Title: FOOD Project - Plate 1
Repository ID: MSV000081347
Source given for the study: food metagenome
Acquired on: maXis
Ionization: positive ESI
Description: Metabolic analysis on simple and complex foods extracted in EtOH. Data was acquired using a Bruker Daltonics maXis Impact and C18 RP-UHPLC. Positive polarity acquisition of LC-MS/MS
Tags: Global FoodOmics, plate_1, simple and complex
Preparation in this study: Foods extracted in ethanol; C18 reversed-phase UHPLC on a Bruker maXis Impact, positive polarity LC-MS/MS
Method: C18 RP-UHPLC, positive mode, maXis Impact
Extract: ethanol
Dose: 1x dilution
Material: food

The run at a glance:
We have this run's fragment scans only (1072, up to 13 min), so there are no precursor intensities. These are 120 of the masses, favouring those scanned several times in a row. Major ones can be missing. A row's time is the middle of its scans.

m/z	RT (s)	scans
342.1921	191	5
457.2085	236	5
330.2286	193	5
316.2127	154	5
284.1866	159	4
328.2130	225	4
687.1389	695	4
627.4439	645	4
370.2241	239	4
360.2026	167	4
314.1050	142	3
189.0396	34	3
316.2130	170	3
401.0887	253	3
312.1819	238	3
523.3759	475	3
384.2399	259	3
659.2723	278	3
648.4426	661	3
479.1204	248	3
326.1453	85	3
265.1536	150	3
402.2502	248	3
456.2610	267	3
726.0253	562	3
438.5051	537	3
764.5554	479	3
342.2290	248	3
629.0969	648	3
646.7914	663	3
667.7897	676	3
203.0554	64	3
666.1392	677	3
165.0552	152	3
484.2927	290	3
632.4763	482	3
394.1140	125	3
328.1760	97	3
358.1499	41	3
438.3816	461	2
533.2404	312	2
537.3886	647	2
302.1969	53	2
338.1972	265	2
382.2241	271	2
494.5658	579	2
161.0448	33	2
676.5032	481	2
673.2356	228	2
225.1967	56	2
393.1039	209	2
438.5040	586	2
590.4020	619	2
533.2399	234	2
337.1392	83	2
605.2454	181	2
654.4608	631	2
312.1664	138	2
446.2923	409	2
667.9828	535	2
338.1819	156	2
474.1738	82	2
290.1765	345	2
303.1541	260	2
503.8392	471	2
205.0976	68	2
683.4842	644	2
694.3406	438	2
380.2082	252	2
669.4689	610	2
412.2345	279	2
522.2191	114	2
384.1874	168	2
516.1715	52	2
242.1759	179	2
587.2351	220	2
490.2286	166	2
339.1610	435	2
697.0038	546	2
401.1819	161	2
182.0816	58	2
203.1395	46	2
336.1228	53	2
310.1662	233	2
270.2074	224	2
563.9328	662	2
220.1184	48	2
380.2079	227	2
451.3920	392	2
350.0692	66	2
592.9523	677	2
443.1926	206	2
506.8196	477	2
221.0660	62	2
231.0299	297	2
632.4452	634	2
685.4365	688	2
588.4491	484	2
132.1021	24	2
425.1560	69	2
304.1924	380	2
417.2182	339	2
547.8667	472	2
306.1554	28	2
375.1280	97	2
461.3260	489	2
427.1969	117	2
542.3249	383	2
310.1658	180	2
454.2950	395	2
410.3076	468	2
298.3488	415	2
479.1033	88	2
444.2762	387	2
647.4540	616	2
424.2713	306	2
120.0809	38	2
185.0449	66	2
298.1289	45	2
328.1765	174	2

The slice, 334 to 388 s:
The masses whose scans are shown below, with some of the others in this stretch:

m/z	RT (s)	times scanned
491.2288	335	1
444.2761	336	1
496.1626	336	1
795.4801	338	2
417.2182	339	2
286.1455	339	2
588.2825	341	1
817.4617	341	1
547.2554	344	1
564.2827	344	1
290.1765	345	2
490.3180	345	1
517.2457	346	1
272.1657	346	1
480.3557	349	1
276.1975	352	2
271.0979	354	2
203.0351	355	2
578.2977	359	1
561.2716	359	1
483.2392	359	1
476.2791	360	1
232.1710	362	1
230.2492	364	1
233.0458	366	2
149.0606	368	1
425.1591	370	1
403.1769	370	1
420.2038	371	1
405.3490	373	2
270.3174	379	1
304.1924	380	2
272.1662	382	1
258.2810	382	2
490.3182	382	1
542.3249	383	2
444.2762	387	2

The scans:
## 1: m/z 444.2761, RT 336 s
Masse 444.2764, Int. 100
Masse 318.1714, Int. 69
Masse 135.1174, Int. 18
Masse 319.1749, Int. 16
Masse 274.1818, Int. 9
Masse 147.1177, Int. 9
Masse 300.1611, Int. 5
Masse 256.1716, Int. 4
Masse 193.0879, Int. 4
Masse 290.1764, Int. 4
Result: Candidate ion formulas, none certain: C26H38NO5+, score 0.55. If C26H38NO5+: peaks explained: 318.1714 C18H24NO4+, 300.1611 C18H22NO3+, 290.1764 C17H24NO3+, 274.1818 C17H24NO2+, 256.1716 C17H22NO+, 193.0879 C11H13O3+, 147.1177 C11H15+, 135.1174 C10H15+.

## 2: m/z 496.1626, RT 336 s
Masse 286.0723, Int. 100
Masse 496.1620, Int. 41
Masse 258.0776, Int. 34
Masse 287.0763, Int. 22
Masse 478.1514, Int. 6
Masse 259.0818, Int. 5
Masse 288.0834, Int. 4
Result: C26H26NO9+; most likely C26H25NO9 as [M+H]+. No structure assigned.
Possible structures for C26H25NO9 [M+H]+ (probability):
COc1cc(O)c2c(=O)c3ccc4c(c3n(C)c2c1)OC(CO)C(c1cc(OC)c(O)c(OC)c1)O4 (in silico) 14%
none of these 86%
Annotated peaks:
m/z 496.1620 C26H26NO9+ (precursor)
m/z 478.1514 C26H24NO8+ (H2O lost)
m/z 286.0723 C15H12NO5+
m/z 258.0776 C14H12NO4+

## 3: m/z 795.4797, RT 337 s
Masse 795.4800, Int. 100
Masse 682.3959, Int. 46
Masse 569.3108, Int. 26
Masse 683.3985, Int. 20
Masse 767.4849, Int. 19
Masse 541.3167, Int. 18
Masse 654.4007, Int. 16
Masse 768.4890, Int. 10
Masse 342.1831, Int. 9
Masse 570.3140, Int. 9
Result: C41H63N8O8+; most likely C41H62N8O8 as [M+H]+. No structure assigned. Class: Carboxylic acids and derivatives.
Possible structures for C41H62N8O8 [M+H]+ (probability):
CC(C)CC1N=C(O)C(CC(C)C)N=C(O)C(CC(C)C)N=C(O)CN=C(O)CN=C(O)C(Cc2ccccc2)N=C(O)C2CCCN2C(=O)C2CCCN2C1=O 20%
CCC(C)C1N=C(O)C(CC(C)C)N=C(O)C(CC(C)C)N=C(O)CN=C(O)CN=C(O)C(Cc2ccccc2)N=C(O)C2CCCN2C(=O)C2CCCN2C1=O (in silico) 5%
CCC(C)C1N=C(O)C(CC(C)C)N=C(O)CN=C(O)CN=C(O)C(Cc2ccccc2)N=C(O)C2CCCN2C(=O)C2CCCN2C(=O)C(CC(C)C)N=C1O (in silico) 5%
CCC(C)C1N=C(O)CN=C(O)CN=C(O)C(Cc2ccccc2)N=C(O)C2CCCN2C(=O)C2CCCN2C(=O)C(CC(C)C)N=C(O)C(CC(C)C)N=C1O (in silico) 3%
none of these 67%
Annotated peaks:
m/z 795.4800 C41H63N8O8+ (precursor)
m/z 767.4849 C40H63N8O7+ (CO lost)
m/z 342.1831 C19H24N3O3+

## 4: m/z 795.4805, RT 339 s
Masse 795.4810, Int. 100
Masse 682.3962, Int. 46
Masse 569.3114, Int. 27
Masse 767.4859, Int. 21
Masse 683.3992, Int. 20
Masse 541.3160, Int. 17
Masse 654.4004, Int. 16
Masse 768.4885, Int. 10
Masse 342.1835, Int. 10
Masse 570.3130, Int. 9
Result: C41H63N8O8+; most likely C41H62N8O8 as [M+H]+. No structure assigned.
Possible structures for C41H62N8O8 [M+H]+ (probability):
CC(C)CC1N=C(O)C(CC(C)C)N=C(O)C(CC(C)C)N=C(O)CN=C(O)CN=C(O)C(Cc2ccccc2)N=C(O)C2CCCN2C(=O)C2CCCN2C1=O 20%
CCC(C)C1N=C(O)C(CC(C)C)N=C(O)C(CC(C)C)N=C(O)CN=C(O)CN=C(O)C(Cc2ccccc2)N=C(O)C2CCCN2C(=O)C2CCCN2C1=O (in silico) 5%
CCC(C)C1N=C(O)C(CC(C)C)N=C(O)CN=C(O)CN=C(O)C(Cc2ccccc2)N=C(O)C2CCCN2C(=O)C2CCCN2C(=O)C(CC(C)C)N=C1O (in silico) 5%
CCC(C)C1N=C(O)CN=C(O)CN=C(O)C(Cc2ccccc2)N=C(O)C2CCCN2C(=O)C2CCCN2C(=O)C(CC(C)C)N=C(O)C(CC(C)C)N=C1O (in silico) 3%
none of these 67%
Annotated peaks:
m/z 795.4810 C41H63N8O8+ (precursor)
m/z 767.4859 C40H63N8O7+ (CO lost)
m/z 342.1835 C19H24N3O3+

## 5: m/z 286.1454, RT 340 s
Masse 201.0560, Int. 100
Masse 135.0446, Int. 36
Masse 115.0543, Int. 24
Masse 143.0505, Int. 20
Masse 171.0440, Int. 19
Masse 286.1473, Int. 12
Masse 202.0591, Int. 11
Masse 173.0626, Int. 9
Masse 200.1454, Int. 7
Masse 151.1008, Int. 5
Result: Level 2: Piperine | C17H19NO3 | [M+H]+ | O=C(C=CC=Cc1ccc2c(c1)OCO2)N1CCCCC1.
Annotated peaks:
m/z 286.1473 C17H20NO3+ (precursor)
m/z 201.0560 C12H9O3+ (*C(=O)C=CC=Cc1ccc2c(c1)OCO2)
m/z 171.0440 C11H7O2+ (C6H13NO lost)
m/z 143.0505 C10H7O+ (C7H13NO2 lost)
m/z 135.0446 C8H7O2+ (C9H13NO lost)
m/z 115.0543 C9H7+ (C8H13NO3 lost)

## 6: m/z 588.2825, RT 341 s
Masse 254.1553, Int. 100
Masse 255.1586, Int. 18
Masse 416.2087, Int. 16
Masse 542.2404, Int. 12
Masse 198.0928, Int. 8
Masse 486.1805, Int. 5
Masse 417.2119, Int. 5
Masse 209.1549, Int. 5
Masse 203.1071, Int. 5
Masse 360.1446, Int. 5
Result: Ion formula probably C31H42NO10+. This ion alone may not settle the call.
Annotated peaks:
m/z 542.2404 C29H36NO9+ (C2H6O lost)
m/z 486.1805 C25H28NO9+ (C6H14O lost)
m/z 416.2087 C23H30NO6+ (C8H12O4 lost)
m/z 360.1446 C19H22NO6+
m/z 254.1553 C17H20NO+
m/z 209.1549 C13H21O2+
m/z 203.1071 C13H15O2+
m/z 198.0928 C13H12NO+

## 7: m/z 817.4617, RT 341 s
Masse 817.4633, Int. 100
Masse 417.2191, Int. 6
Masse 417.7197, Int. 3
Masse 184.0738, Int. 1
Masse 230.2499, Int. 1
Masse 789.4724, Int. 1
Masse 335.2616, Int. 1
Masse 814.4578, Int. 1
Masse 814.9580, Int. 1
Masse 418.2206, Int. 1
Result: Comes out with scan 3, and together they fit one molecule, C41H62N8O8, as [M+H]+ there and [M+Na]+ here. The ion is then C41H62N8NaO8+.
Annotated peaks:
m/z 817.4633 C41H62N8NaO8+ (precursor)
m/z 789.4724 C40H62N8NaO7+ (CO lost)
m/z 230.2499 C14H32NO+

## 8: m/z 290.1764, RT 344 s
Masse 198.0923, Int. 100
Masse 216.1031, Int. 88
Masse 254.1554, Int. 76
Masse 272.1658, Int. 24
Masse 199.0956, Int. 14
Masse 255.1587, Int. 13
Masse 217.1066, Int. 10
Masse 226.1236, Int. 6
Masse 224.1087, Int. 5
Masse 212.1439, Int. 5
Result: Composition C17H24NO3+; not identified further.
Annotated peaks:
m/z 272.1658 C17H22NO2+ (H2O lost)
m/z 254.1554 C17H20NO+ (2 H2O lost)
m/z 226.1236 C15H16NO+
m/z 224.1087 C15H14NO+
m/z 216.1031 C13H14NO2+ (C4H10O lost)
m/z 212.1439 C15H18N+ (C2H6O3 lost)

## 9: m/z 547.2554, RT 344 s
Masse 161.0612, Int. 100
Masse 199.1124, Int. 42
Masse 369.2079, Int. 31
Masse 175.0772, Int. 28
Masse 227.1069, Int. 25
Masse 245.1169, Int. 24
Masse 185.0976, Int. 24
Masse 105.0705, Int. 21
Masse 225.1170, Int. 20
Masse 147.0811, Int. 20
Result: Ion formula probably C29H39O10+.
Annotated peaks:
m/z 369.2079 C23H29O4+ (C6H10O6 lost)
m/z 245.1169 C15H17O3+
m/z 227.1069 C15H15O2+
m/z 199.1124 C14H15O+
m/z 185.0976 C13H13O+
m/z 175.0772 C11H11O2+
m/z 161.0612 C10H9O2+
m/z 147.0811 C10H11O+
m/z 105.0705 C8H9+

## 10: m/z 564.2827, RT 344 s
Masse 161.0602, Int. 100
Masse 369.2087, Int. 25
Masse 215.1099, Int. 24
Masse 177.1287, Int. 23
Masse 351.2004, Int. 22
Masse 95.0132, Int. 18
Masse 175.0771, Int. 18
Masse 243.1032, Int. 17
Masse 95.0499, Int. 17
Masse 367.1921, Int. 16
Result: Ion formula probably C29H42NO10+.
Annotated peaks:
m/z 369.2087 C23H29O4+ (C6H13NO6 lost)
m/z 367.1921 C23H27O4+ (C6H15NO6 lost)
m/z 243.1032 C15H15O3+
m/z 177.1287 C12H17O+
m/z 175.0771 C11H11O2+
m/z 161.0602 C10H9O2+
m/z 95.0499 C6H7O+
m/z 95.0132 C5H3O2+

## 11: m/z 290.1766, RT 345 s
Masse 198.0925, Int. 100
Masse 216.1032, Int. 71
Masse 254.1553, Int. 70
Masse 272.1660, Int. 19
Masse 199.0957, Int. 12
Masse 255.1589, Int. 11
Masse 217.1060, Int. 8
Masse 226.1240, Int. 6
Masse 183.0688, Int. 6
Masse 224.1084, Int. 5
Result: Composition C17H24NO3+; not identified further.
Annotated peaks:
m/z 272.1660 C17H22NO2+ (H2O lost)
m/z 254.1553 C17H20NO+ (2 H2O lost)
m/z 226.1240 C15H16NO+
m/z 224.1084 C15H14NO+
m/z 216.1032 C13H14NO2+ (C4H10O lost)

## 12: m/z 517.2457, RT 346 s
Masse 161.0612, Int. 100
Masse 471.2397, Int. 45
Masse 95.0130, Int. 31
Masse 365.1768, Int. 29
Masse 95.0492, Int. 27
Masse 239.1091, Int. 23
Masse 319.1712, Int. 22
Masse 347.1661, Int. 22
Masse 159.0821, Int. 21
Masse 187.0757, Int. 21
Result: C28H37O9+; most likely C28H36O9 as [M+H]+. No structure assigned.
Annotated peaks:
m/z 471.2397 C27H35O7+ (CH2O2 lost)
m/z 365.1768 C23H25O4+ (C5H12O5 lost)
m/z 319.1712 C22H23O2+ (C6H14O7 lost)
m/z 239.1091 C16H15O2+
m/z 187.0757 C12H11O2+
m/z 161.0612 C10H9O2+
m/z 159.0821 C11H11O+
m/z 95.0492 C6H7O+
m/z 95.0130 C5H3O2+

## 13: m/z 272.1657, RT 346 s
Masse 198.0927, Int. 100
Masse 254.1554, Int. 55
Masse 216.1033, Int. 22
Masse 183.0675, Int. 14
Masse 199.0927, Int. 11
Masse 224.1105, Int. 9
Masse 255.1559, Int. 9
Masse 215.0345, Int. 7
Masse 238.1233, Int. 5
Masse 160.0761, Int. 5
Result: Composition C17H22NO2+; not identified further.
Annotated peaks:
m/z 254.1554 C17H20NO+ (H2O lost)
m/z 238.1233 C16H16NO+
m/z 216.1033 C13H14NO2+ (C4H8 lost)
m/z 198.0927 C13H12NO+ (C4H10O lost)
m/z 183.0675 C12H9NO+•
m/z 160.0761 C10H10NO+ (C7H12O lost)

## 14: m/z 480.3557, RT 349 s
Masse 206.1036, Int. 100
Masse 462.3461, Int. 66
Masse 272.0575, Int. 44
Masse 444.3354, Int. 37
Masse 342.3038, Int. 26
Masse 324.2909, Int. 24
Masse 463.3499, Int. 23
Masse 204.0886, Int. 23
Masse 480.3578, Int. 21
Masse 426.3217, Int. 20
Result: C24H50NO8+; most likely C24H49NO8 as [M+H]+. No structure assigned.
Annotated peaks:
m/z 480.3578 C24H50NO8+ (precursor)
m/z 462.3461 C24H48NO7+ (H2O lost)
m/z 444.3354 C24H46NO6+ (2 H2O lost)
m/z 426.3217 C24H44NO5+ (3 H2O lost)
m/z 342.3038 C20H40NO3+ (C4H10O5 lost)
m/z 206.1036 C8H16NO5+
m/z 204.0886 C8H14NO5+

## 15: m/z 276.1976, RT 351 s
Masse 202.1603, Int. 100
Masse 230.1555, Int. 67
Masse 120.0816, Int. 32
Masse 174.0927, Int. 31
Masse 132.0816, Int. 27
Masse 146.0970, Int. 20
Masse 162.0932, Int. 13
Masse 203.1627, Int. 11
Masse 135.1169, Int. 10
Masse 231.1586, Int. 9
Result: Composition C17H26NO2+; not identified further.
Annotated peaks:
m/z 230.1555 C15H20NO+ (C2H6O lost)
m/z 202.1603 C14H20N+ (C3H6O2 lost)
m/z 174.0927 C11H12NO+ (C6H14O lost)
m/z 162.0932 C10H12NO+ (C7H14O lost)
m/z 146.0970 C10H12N+ (C7H14O2 lost)
m/z 135.1169 C10H15+ (C7H11NO2 lost)
m/z 132.0816 C9H10N+ (C8H16O2 lost)
m/z 120.0816 C8H10N+ (C9H16O2 lost)

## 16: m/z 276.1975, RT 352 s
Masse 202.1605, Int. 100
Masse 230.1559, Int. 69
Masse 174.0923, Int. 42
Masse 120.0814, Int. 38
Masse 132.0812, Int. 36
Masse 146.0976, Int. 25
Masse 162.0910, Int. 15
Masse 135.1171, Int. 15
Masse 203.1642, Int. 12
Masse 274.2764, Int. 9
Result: Composition C17H26NO2+; not identified further.
Annotated peaks:
m/z 230.1559 C15H20NO+ (C2H6O lost)
m/z 202.1605 C14H20N+ (C3H6O2 lost)
m/z 174.0923 C11H12NO+ (C6H14O lost)
m/z 162.0910 C10H12NO+ (C7H14O lost)
m/z 146.0976 C10H12N+ (C7H14O2 lost)
m/z 135.1171 C10H15+ (C7H11NO2 lost)
m/z 132.0812 C9H10N+ (C8H16O2 lost)
m/z 120.0814 C8H10N+ (C9H16O2 lost)

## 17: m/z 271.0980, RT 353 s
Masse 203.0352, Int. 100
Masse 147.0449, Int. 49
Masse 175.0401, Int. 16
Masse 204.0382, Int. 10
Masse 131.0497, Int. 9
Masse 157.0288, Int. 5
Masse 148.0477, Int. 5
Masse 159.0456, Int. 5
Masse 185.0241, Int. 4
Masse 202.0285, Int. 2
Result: Tentatively Imperatorin, CC(C)=CCOc1c2occc2cc2ccc(=O)oc12 (C16H14O4, [M+H]+). Class: Coumarins and derivatives.
Possible structures for C16H14O4 [M+H]+ (probability):
Imperatorin, CC(C)=CCOc1c2occc2cc2ccc(=O)oc12 61%
isoimperatorin, CC(C)=CCOc1c2ccoc2cc2oc(=O)ccc12 9%
9-(2-methylbut-3-en-2-yloxy)furo[3,2-g]chromen-7-one, C=CC(C)(C)Oc1c2occc2cc2ccc(=O)oc12 9%
none of these 21%
Annotated peaks:
m/z 203.0352 C11H7O4+ (C5H8 lost)
m/z 175.0401 C10H7O3+ (C6H8O lost)
m/z 159.0456 C10H7O2+ (C6H8O2 lost)
m/z 147.0449 C9H7O2+ (C7H8O2 lost)
m/z 131.0497 C9H7O+ (C7H8O3 lost)

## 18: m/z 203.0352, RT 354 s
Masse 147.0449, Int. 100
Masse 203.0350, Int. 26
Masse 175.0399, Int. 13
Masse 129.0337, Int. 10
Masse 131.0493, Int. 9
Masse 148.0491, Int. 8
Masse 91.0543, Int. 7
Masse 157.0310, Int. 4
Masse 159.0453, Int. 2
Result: Composition C11H7O4+; not identified further. Class: Coumarins and derivatives.
Annotated peaks:
m/z 203.0350 C11H7O4+ (precursor)
m/z 175.0399 C10H7O3+ (CO lost)
m/z 147.0449 C9H7O2+ (C2O2 lost)
m/z 131.0493 C9H7O+ (C2O3 lost)
m/z 129.0337 C9H5O+ (C2H2O3 lost)

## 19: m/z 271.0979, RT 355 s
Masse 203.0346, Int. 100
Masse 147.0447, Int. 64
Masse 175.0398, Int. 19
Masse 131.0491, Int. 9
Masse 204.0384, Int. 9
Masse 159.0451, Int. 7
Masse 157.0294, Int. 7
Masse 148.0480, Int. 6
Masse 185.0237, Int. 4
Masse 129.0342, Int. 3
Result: Composition C16H15O4+; not identified further. Class: Coumarins and derivatives.
Annotated peaks:
m/z 203.0346 C11H7O4+ (C5H8 lost)
m/z 175.0398 C10H7O3+ (C6H8O lost)
m/z 159.0451 C10H7O2+ (C6H8O2 lost)
m/z 147.0447 C9H7O2+ (C7H8O2 lost)
m/z 131.0491 C9H7O+ (C7H8O3 lost)

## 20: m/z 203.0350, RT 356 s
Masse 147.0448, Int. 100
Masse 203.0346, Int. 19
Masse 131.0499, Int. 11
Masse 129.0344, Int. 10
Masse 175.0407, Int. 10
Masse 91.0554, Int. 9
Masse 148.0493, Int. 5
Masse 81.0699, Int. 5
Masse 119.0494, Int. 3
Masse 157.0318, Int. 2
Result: Composition C11H7O4+; not identified further.
Annotated peaks:
m/z 203.0346 C11H7O4+ (precursor)
m/z 175.0407 C10H7O3+ (CO lost)
m/z 147.0448 C9H7O2+ (C2O2 lost)
m/z 131.0499 C9H7O+ (C2O3 lost)
m/z 129.0344 C9H5O+ (C2H2O3 lost)

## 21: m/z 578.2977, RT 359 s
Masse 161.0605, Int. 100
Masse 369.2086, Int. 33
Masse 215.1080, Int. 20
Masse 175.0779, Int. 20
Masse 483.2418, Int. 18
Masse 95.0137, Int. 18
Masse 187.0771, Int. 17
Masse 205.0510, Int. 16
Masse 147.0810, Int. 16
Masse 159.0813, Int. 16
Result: C30H44NO10+; most likely C30H40O10 as [M+NH4]+. No structure assigned.
Annotated peaks:
m/z 483.2418 C28H35O7+
m/z 369.2086 C23H29O4+
m/z 215.1080 C14H15O2+
m/z 205.0510 C11H9O4+
m/z 187.0771 C12H11O2+
m/z 161.0605 C10H9O2+
m/z 159.0813 C11H11O+
m/z 147.0810 C10H11O+
m/z 95.0137 C5H3O2+

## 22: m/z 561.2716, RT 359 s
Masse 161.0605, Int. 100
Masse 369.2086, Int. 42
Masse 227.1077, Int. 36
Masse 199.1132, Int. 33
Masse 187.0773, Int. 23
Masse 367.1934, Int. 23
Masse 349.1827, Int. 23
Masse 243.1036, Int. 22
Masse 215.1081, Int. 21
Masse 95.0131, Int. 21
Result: Comes out with scan 21, and together they fit one molecule, C30H40O10, as [M+NH4]+ there and [M+H]+ here. So this ion is probably C30H41O10+.
Annotated peaks:
m/z 369.2086 C23H29O4+ (C7H12O6 lost)
m/z 367.1934 C23H27O4+ (C7H14O6 lost)
m/z 349.1827 C23H25O3+
m/z 243.1036 C15H15O3+
m/z 227.1077 C15H15O2+
m/z 215.1081 C14H15O2+
m/z 199.1132 C14H15O+
m/z 187.0773 C12H11O2+
m/z 161.0605 C10H9O2+
m/z 95.0131 C5H3O2+

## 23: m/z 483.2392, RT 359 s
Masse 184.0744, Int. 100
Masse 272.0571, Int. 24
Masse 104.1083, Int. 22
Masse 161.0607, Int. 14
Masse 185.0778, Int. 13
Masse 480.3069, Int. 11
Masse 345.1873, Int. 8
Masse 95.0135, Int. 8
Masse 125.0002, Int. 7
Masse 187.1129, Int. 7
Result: Small ions: 104.1083 C5H14NO+, 95.0135 C5H3O2+. Possible markers: 104.1083 (choline).

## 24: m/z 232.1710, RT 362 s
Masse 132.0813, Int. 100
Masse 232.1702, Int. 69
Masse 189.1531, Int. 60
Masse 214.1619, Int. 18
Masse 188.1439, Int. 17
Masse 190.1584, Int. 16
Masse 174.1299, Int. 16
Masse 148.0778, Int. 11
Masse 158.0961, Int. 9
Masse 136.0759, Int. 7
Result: Ion formula probably C15H22NO+. This spectrum alone may not be enough to confirm it.
Annotated peaks:
m/z 232.1702 C15H22NO+ (precursor)
m/z 189.1531 C13H19N+•
m/z 188.1439 C13H18N+ (C2H4O lost)
m/z 158.0961 C11H12N+ (C4H10O lost)
m/z 136.0759 C8H10NO+ (C7H12 lost)
m/z 132.0813 C9H10N+ (C6H12O lost)

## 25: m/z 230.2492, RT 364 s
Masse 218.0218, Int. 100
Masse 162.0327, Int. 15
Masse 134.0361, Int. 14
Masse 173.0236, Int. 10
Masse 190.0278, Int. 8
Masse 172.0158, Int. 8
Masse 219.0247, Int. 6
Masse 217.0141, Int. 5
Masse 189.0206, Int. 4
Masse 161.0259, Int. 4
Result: Ion formula probably C14H32NO+. Much of the strong signal is not assigned to this ion.

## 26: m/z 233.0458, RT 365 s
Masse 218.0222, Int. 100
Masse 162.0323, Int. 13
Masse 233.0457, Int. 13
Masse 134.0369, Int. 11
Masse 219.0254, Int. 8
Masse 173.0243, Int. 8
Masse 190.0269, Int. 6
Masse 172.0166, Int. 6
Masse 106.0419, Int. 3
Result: Composition C12H9O5+; not identified further.
Annotated peaks:
m/z 233.0457 C12H9O5+ (precursor)
m/z 218.0222 C11H6O5+•
m/z 162.0323 C9H6O3+•
m/z 134.0369 C8H6O2+•

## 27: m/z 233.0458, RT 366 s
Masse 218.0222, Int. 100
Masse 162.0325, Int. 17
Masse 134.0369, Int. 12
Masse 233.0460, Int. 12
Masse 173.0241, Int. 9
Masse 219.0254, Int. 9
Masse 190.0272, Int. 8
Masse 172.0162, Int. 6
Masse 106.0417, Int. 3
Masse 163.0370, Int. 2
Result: Composition C12H9O5+; not identified further.
Annotated peaks:
m/z 233.0460 C12H9O5+ (precursor)
m/z 218.0222 C11H6O5+•
m/z 162.0325 C9H6O3+•
m/z 134.0369 C8H6O2+•

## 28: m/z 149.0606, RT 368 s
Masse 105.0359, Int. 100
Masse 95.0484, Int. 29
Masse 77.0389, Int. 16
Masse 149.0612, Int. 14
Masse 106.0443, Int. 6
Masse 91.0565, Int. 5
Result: Ion formula probably C9H9O2+. This spectrum alone may not be enough to confirm it. Much of the strong signal is not assigned to this ion.

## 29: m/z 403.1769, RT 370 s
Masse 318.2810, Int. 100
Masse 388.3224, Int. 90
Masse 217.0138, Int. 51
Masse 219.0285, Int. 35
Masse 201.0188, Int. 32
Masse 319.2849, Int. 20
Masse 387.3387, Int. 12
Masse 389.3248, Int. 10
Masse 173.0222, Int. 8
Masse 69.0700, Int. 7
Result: Ion formula probably C22H27O7+. Much of the strong signal is not assigned to this ion.

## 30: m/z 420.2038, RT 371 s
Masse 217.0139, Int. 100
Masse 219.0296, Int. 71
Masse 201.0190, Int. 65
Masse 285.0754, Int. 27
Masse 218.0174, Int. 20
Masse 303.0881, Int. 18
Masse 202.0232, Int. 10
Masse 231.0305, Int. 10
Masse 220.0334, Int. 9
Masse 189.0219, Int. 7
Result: Ion formula probably C22H30NO7+.
Annotated peaks:
m/z 303.0881 C16H15O6+ (C6H15NO lost)
m/z 231.0305 C12H7O5+ (C10H23NO2 lost)
m/z 219.0296 C11H7O5+

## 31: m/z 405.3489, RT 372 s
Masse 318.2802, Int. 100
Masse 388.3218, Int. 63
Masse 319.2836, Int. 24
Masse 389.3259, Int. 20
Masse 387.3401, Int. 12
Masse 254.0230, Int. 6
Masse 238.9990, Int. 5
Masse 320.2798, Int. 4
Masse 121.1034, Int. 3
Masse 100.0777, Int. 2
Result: C25H45N2O2+; most likely C25H44N2O2 as [M+H]+. No structure assigned.
Annotated peaks:
m/z 388.3218 C25H42NO2+ (NH3 lost)
m/z 387.3401 C25H43N2O+ (H2O lost)
m/z 318.2802 C21H36NO+ (C4H9NO lost)

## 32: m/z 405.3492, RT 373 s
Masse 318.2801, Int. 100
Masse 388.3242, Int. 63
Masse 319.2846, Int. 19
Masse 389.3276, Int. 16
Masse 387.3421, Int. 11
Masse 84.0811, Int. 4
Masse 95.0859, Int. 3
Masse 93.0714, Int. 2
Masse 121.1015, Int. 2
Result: Composition C25H45N2O2+; not identified further.
Annotated peaks:
m/z 388.3242 C25H42NO2+ (NH3 lost)
m/z 318.2801 C21H36NO+ (C4H9NO lost)

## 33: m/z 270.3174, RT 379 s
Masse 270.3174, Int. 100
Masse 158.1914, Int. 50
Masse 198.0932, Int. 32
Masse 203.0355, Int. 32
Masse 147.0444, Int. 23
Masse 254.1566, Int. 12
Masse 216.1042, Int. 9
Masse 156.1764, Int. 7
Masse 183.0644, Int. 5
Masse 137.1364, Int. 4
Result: Composition C18H40N+; not identified further.

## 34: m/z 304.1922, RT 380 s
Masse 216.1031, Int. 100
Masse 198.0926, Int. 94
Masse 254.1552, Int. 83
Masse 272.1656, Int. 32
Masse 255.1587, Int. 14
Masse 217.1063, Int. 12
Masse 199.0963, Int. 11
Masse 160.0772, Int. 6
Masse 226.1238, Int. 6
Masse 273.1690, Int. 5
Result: Composition C18H26NO3+; not identified further.
Annotated peaks:
m/z 272.1656 C17H22NO2+ (CH4O lost)
m/z 254.1552 C17H20NO+
m/z 226.1238 C15H16NO+
m/z 216.1031 C13H14NO2+ (C5H12O lost)
m/z 160.0772 C10H10NO+ (C8H16O2 lost)

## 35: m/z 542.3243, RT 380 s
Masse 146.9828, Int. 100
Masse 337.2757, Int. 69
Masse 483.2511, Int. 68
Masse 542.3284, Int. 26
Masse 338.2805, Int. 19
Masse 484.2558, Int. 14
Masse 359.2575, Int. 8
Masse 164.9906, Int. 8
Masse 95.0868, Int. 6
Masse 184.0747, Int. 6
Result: C26H50NNaO7P+; most likely C26H50NO7P as [M+Na]+. No structure assigned.
Annotated peaks:
m/z 542.3284 C26H50NNaO7P+ (precursor)
m/z 483.2511 C23H41NaO7P+ (C3H9N lost)
m/z 337.2757 C21H37O3+
m/z 146.9828 C2H5NaO4P+
m/z 95.0868 C7H11+

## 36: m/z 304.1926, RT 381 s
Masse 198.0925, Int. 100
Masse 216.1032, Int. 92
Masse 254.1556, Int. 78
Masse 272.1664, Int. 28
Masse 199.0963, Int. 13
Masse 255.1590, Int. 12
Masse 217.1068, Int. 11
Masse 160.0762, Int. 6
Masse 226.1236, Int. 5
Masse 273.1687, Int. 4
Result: Composition C18H26NO3+; not identified further.
Annotated peaks:
m/z 272.1664 C17H22NO2+ (CH4O lost)
m/z 254.1556 C17H20NO+
m/z 226.1236 C15H16NO+
m/z 216.1032 C13H14NO2+ (C5H12O lost)
m/z 160.0762 C10H10NO+ (C8H16O2 lost)

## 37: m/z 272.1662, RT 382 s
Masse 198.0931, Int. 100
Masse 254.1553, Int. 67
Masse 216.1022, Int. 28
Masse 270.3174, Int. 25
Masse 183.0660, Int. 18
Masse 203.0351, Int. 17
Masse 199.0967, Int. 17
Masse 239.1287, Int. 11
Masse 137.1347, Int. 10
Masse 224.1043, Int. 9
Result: Candidate ion formulas, none certain: C17H22NO2+, score 0.92. Top candidate: [M+H]+ of C17H21NO2. If C17H22NO2+: fragment formulas: 254.1553 C17H20NO+, 216.1022 C13H14NO2+, 198.0931 C13H12NO+. Mass differences fit H2O to 254.1553, C4H8 to 216.1022.

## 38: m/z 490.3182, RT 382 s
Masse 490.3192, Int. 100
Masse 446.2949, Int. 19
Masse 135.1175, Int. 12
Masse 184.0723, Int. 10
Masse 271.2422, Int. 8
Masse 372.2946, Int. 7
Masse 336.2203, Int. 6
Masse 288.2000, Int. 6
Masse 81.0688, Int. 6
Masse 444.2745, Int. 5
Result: Mass differences fit C2H6O to 444.2745. Small ions: 135.1175 C10H15+.

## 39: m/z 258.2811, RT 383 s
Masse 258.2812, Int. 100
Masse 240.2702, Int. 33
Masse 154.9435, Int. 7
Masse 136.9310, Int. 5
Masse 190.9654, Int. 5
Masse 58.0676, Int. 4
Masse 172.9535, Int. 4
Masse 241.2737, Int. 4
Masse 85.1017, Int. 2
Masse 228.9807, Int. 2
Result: C16H36NO+; most likely C16H35NO as [M+H]+. No structure assigned.
Annotated peaks:
m/z 258.2812 C16H36NO+ (precursor)
m/z 240.2702 C16H34N+ (H2O lost)
m/z 85.1017 C6H13+ (C10H23NO lost)

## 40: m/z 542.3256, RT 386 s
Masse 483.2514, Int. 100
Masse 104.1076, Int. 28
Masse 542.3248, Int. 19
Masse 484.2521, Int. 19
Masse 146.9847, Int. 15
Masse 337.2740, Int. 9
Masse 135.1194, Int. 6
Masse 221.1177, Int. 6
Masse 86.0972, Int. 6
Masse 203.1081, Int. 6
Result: C26H50NNaO7P+; most likely C26H50NO7P as [M+Na]+. No structure assigned.
Annotated peaks:
m/z 542.3248 C26H50NNaO7P+ (precursor)
m/z 483.2514 C23H41NaO7P+ (C3H9N lost)
m/z 221.1177 C13H17O3+
m/z 203.1081 C13H15O2+
m/z 146.9847 C4H4O4P+
m/z 104.1076 C5H14NO+
m/z 86.0972 C5H12N+

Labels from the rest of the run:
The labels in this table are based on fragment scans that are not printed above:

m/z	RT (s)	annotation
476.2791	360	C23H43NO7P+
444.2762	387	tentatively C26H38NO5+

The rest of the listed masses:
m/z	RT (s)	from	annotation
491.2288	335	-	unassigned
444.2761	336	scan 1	unassigned
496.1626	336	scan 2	probably C26H25NO9 [M+H]+
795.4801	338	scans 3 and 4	probably C41H62N8O8 [M+H]+
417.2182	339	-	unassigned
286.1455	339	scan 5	putatively Piperine, C17H19NO3 [M+H]+
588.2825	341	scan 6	tentatively C31H42NO10+
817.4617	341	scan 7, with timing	probably [M+Na]+ of the molecule that gives 795.4801 (C41H62N8O8)
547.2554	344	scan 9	tentatively C29H39O10+
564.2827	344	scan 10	tentatively C29H42NO10+
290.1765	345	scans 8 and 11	C17H24NO3+
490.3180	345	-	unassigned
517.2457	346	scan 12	probably C28H36O9 [M+H]+
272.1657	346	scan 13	C17H22NO2+
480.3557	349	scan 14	probably C24H49NO8 [M+H]+
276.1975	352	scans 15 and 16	C17H26NO2+
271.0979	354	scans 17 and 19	tentatively Imperatorin, C16H14O4 [M+H]+
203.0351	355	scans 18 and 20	C11H7O4+
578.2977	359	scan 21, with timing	probably [M+NH4]+ of the molecule that gives 561.2716 (C30H40O10)
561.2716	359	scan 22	probably C30H40O10 [M+H]+
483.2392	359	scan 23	unassigned
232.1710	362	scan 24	tentatively C15H22NO+
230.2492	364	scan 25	tentatively C14H32NO+ (the spectrum may be mixed)
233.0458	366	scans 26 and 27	C12H9O5+
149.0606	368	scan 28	tentatively C9H9O2+ (the spectrum may be mixed)
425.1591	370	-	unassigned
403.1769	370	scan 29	tentatively C22H27O7+ (the spectrum may be mixed)
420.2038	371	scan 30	tentatively C22H30NO7+
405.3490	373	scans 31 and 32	probably C25H44N2O2 [M+H]+
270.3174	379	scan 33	probably C18H40N+
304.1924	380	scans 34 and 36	C18H26NO3+
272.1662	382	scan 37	unassigned
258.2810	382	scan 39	probably C16H35NO [M+H]+
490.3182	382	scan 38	unassigned
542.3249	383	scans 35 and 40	probably C26H50NO7P [M+Na]+

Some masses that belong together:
- At 338 s, 2 masses probably come from one molecule, C41H62N8O8: 795.4801 [M+H]+ and 817.4617 [M+Na]+.
- At 359 s, 2 masses probably come from one molecule, C30H40O10: 561.2716 [M+H]+ and 578.2977 [M+NH4]+.